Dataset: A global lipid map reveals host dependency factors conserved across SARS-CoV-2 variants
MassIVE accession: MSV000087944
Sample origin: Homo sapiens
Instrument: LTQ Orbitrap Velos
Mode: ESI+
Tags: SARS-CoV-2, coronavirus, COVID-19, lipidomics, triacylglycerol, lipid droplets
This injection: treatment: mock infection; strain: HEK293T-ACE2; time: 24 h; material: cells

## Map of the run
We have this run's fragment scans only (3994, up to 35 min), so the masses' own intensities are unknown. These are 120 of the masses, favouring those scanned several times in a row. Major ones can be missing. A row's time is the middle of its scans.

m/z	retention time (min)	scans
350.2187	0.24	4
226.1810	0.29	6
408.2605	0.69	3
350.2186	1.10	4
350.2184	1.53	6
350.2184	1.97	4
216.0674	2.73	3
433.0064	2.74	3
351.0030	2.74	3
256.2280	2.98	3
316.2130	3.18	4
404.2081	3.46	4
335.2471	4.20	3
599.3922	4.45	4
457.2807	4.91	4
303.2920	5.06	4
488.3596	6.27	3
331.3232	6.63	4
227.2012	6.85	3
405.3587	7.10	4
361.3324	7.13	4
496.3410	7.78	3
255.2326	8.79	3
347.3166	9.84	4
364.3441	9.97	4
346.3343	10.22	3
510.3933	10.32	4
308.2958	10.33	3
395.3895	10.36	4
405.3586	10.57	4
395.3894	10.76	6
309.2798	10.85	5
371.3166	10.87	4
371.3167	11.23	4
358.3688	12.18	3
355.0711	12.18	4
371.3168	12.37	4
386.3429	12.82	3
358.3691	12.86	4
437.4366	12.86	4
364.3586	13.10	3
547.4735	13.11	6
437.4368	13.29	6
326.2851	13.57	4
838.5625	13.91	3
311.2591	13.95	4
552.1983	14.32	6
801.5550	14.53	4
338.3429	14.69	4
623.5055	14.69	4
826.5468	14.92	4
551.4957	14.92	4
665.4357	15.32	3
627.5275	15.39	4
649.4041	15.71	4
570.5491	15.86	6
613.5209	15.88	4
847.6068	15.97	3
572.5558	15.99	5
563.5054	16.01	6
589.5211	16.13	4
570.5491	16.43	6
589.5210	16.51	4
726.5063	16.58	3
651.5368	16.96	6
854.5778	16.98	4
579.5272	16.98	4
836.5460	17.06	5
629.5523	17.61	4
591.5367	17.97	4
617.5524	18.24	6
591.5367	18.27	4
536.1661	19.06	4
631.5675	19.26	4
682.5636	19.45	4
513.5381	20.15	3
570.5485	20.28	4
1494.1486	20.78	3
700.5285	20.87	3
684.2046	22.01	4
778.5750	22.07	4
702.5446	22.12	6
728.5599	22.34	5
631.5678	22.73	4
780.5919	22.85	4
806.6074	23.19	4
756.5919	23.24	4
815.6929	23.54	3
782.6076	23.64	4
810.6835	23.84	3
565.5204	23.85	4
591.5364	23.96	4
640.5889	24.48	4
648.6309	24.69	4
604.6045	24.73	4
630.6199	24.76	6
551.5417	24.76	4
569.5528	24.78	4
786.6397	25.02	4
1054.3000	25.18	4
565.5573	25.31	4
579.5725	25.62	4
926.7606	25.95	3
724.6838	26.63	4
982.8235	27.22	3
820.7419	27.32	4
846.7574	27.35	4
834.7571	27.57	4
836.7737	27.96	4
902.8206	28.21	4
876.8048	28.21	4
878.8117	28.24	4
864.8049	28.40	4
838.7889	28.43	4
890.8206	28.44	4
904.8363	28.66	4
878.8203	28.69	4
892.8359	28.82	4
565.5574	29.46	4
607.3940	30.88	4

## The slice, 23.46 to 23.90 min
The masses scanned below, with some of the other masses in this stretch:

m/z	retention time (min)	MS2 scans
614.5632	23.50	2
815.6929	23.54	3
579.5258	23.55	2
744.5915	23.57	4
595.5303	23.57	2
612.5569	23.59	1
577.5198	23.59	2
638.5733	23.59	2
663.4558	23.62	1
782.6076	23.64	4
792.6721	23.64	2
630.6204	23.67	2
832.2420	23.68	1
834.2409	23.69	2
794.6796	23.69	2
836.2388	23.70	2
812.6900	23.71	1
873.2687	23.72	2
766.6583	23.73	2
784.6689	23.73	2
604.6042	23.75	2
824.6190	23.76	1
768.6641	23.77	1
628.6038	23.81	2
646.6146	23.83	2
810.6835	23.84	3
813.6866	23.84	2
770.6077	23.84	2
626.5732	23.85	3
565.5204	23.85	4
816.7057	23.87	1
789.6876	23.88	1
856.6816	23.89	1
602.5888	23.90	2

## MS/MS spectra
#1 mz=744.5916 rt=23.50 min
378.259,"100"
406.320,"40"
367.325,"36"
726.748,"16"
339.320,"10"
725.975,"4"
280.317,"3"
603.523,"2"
Best ion formula, uncertain: C42H83NO7P+. (p = 0.82). Likely class: Glycerophospholipids.
Assigned peaks:
367.325: C26H41N+•

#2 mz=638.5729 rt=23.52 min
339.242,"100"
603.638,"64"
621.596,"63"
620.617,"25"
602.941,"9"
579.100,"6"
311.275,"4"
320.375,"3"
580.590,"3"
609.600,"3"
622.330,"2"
Best ion formula, uncertain: C39H76NO5+. Some main peaks are unassigned, so the spectrum may be mixed.

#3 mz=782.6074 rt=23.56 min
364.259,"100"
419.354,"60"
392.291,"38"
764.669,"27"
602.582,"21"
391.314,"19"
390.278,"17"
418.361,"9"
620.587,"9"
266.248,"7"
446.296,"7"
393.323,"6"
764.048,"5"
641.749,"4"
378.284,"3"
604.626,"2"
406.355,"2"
Best ion formula, uncertain: C45H85NO7P+.

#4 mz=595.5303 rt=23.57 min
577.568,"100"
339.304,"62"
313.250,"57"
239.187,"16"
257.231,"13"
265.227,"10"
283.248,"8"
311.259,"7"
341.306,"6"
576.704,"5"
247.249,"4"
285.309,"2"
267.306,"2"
Best ion formula, uncertain: C37H71O5+. Another ion of the same compound would help confirm this. Some main peaks are unassigned, so the spectrum may be mixed.

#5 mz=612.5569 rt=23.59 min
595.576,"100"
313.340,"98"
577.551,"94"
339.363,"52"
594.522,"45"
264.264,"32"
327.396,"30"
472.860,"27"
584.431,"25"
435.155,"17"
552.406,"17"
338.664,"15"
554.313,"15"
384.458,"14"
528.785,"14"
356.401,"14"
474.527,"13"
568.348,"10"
Best ion formula, uncertain: C37H74NO5+. Some main peaks are unassigned, so the spectrum may be mixed.

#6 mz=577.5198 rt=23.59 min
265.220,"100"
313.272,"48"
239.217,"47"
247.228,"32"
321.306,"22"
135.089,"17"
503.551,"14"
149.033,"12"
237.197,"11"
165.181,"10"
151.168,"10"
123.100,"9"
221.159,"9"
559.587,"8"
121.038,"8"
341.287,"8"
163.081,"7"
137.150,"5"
Best ion formula, uncertain: C37H69O4+. A better scan would help confirm this. Some main peaks are unassigned, so the spectrum may be mixed.

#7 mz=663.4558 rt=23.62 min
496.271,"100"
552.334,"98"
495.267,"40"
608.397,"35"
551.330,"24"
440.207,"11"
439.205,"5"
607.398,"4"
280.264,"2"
Likely Tris(2,4-di-tert-butylphenyl)phosphate, CC(C)(C)c1ccc(OP(=O)(Oc2ccc(C(C)(C)C)cc2C(C)(C)C)Oc2ccc(C(C)(C)C)cc2C(C)(C)C)c(C(C)(C)C)c1 (C42H63O4P, [M+H]+).

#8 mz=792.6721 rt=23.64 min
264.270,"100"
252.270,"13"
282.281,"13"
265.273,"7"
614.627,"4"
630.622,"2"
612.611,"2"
Probably HexCer 42:2;O2, C48H91NO8, as [M+H-H2O]+. (p = 0.82).
Assigned peaks:
252.270: C17H34N+
264.270: C18H34N+
282.281: C18H36NO+
614.627: C42H80NO+

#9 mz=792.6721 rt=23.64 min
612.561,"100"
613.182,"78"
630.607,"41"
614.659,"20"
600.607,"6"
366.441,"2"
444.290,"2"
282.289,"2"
Probably HexCer 42:2;O2, C48H91NO8, as [M+H-H2O]+. A better scan would help confirm this. (p = 0.76).
Assigned peaks:
612.561: C37H74NO5+
630.607: C38H80NO5+

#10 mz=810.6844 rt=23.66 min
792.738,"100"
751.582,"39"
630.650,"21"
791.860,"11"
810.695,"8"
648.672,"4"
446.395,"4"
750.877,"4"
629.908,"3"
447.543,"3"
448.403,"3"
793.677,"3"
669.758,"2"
Best ion formula, uncertain: C48H92NO8+. Some main peaks are unassigned, so the spectrum may be mixed.

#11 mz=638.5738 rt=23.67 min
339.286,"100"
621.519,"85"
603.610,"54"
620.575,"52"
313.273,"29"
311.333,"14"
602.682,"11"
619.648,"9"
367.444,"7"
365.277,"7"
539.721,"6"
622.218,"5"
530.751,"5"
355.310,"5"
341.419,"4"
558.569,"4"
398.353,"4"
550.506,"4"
Best ion formula, uncertain: C39H76NO5+.

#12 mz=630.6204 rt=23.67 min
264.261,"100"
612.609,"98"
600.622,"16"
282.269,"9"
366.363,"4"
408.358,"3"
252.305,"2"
Best ion formula, uncertain: C42H80NO2+. A better scan would help confirm this.

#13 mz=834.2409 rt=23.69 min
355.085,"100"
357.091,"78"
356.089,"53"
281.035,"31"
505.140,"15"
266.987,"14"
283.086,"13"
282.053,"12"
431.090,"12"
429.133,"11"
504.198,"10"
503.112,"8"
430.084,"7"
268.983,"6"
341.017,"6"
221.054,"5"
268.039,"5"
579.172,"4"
Reads as siloxane background ion. A better scan would help confirm this. (p = 0.93)

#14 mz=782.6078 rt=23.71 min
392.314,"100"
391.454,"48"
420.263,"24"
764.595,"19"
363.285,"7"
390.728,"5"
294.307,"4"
Best ion formula, uncertain: C45H85NO7P+.

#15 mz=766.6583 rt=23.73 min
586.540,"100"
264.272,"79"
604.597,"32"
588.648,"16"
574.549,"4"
Best ion formula, uncertain: C46H88NO7+.

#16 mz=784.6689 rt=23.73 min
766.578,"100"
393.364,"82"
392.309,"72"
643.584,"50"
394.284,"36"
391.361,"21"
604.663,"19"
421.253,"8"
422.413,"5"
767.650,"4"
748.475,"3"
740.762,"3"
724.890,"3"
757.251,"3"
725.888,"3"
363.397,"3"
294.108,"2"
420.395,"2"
Best ion formula, uncertain: C46H90NO8+. A better scan would help confirm this.

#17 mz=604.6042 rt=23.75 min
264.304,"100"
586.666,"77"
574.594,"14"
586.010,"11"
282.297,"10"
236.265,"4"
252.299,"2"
Best ion formula, uncertain: C40H78NO2+. A better scan would help confirm this. Some main peaks are unassigned, so the spectrum may be mixed.

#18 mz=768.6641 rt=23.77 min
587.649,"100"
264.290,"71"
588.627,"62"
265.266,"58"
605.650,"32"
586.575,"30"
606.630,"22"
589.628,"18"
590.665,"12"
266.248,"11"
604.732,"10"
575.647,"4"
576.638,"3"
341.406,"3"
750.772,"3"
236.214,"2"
Best ion formula, uncertain: C46H88NO7+. What was isolated is the M+2 isotope of that ion.

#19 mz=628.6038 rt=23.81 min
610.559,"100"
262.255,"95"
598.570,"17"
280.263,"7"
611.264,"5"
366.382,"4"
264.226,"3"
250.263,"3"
Best ion formula, uncertain: C42H78NO2+. Another ion of the same compound would help confirm this. (p = 0.89).
Assigned peaks:
262.255: C18H32N+
598.570: C41H74O2+•

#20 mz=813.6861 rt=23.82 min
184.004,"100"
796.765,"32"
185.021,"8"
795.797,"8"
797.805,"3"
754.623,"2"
Best ion formula, uncertain: C47H94N2O6P+.

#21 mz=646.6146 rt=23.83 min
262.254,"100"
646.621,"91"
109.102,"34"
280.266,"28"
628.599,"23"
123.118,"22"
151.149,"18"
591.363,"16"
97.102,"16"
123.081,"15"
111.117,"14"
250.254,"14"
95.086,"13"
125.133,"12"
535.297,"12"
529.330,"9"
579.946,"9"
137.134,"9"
Ranked ion formulas (unconfirmed): C42H80NO3+, score 0.66. Under C42H80NO3+: peaks explained: 280.266 C18H34NO+, 262.254 C18H32N+, 250.254 C17H32N+, 151.149 C11H19+, 137.134 C10H17+, 125.133 C9H17+, 123.118 C9H15+, 123.081 C8H11O+, 111.117 C8H15+, 109.102 C8H13+, 97.102 C7H13+, 95.086 C7H11+. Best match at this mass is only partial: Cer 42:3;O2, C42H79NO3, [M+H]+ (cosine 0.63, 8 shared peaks).

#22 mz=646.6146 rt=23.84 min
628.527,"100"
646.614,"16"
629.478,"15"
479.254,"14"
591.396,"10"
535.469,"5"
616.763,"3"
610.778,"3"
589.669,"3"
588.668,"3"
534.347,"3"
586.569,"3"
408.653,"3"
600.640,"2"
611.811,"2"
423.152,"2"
The ion is C42H80NO3+. A better scan would help confirm this. Some main peaks are unassigned, so the spectrum may be mixed.

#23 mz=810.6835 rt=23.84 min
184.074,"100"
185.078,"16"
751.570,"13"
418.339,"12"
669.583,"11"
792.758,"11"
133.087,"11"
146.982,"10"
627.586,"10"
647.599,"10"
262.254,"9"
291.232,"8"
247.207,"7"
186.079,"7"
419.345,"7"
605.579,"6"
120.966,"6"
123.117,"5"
Fragments with one fitting formula: 133.087 C6H13O3+, 123.117 C9H15+. No confident formula. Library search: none.

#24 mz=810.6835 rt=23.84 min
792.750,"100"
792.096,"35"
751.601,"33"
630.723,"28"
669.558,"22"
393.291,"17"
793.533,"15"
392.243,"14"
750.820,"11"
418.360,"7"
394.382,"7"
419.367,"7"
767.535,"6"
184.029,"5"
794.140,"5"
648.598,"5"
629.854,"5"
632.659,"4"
Best ion formula, uncertain: C48H92NO8+. Some main peaks are unassigned, so the spectrum may be mixed.

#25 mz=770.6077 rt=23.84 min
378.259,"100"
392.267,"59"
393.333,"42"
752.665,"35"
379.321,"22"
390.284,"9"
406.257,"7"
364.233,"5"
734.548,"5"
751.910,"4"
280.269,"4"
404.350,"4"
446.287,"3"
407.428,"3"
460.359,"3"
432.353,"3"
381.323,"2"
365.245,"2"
Best ion formula, uncertain: C44H85NO7P+.

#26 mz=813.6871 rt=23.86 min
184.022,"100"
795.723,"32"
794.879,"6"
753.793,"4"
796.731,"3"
Best ion formula, uncertain: C47H94N2O6P+. A better scan would help confirm this.

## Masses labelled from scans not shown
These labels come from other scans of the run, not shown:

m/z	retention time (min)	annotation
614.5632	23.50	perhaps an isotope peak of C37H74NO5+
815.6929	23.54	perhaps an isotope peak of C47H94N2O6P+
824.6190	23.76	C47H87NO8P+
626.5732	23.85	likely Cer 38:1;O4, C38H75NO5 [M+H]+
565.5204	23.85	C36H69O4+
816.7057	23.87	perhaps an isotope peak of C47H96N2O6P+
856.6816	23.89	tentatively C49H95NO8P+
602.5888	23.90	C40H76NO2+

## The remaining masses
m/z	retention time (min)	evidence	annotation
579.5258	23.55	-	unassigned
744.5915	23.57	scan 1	tentatively C42H83NO7P+
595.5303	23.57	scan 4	tentatively C37H71O5+ (the spectrum may be mixed)
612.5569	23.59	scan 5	tentatively C37H74NO5+ (the spectrum may be mixed)
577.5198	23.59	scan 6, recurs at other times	tentatively C37H69O4+ (the spectrum may be mixed) (perhaps background, or a peak's tail)
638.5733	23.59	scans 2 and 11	tentatively C39H76NO5+ (the spectrum may be mixed)
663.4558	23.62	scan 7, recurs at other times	likely Tris(2,4-di-tert-butylphenyl)phosphate, C42H63O4P [M+H]+, usually a lab contaminant (perhaps background, or a peak's tail)
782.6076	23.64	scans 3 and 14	tentatively C45H85NO7P+
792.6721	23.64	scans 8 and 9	likely HexCer 42:2;O2, C48H91NO8 [M+H-H2O]+
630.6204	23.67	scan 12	tentatively C42H80NO2+
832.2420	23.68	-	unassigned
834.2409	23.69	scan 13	probably a siloxane background ion
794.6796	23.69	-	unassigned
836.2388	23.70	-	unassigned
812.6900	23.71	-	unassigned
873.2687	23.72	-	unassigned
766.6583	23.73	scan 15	tentatively C46H88NO7+
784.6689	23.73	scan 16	tentatively C46H90NO8+
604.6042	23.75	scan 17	tentatively C40H78NO2+ (the spectrum may be mixed)
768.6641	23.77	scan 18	perhaps an isotope peak of C46H88NO7+
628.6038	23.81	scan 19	tentatively C42H78NO2+
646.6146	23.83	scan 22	probably C42H80NO3+ (the spectrum may be mixed)
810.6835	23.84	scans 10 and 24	tentatively C48H92NO8+ (the spectrum may be mixed)
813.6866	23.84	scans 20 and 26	tentatively C47H94N2O6P+
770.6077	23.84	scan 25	tentatively C44H85NO7P+
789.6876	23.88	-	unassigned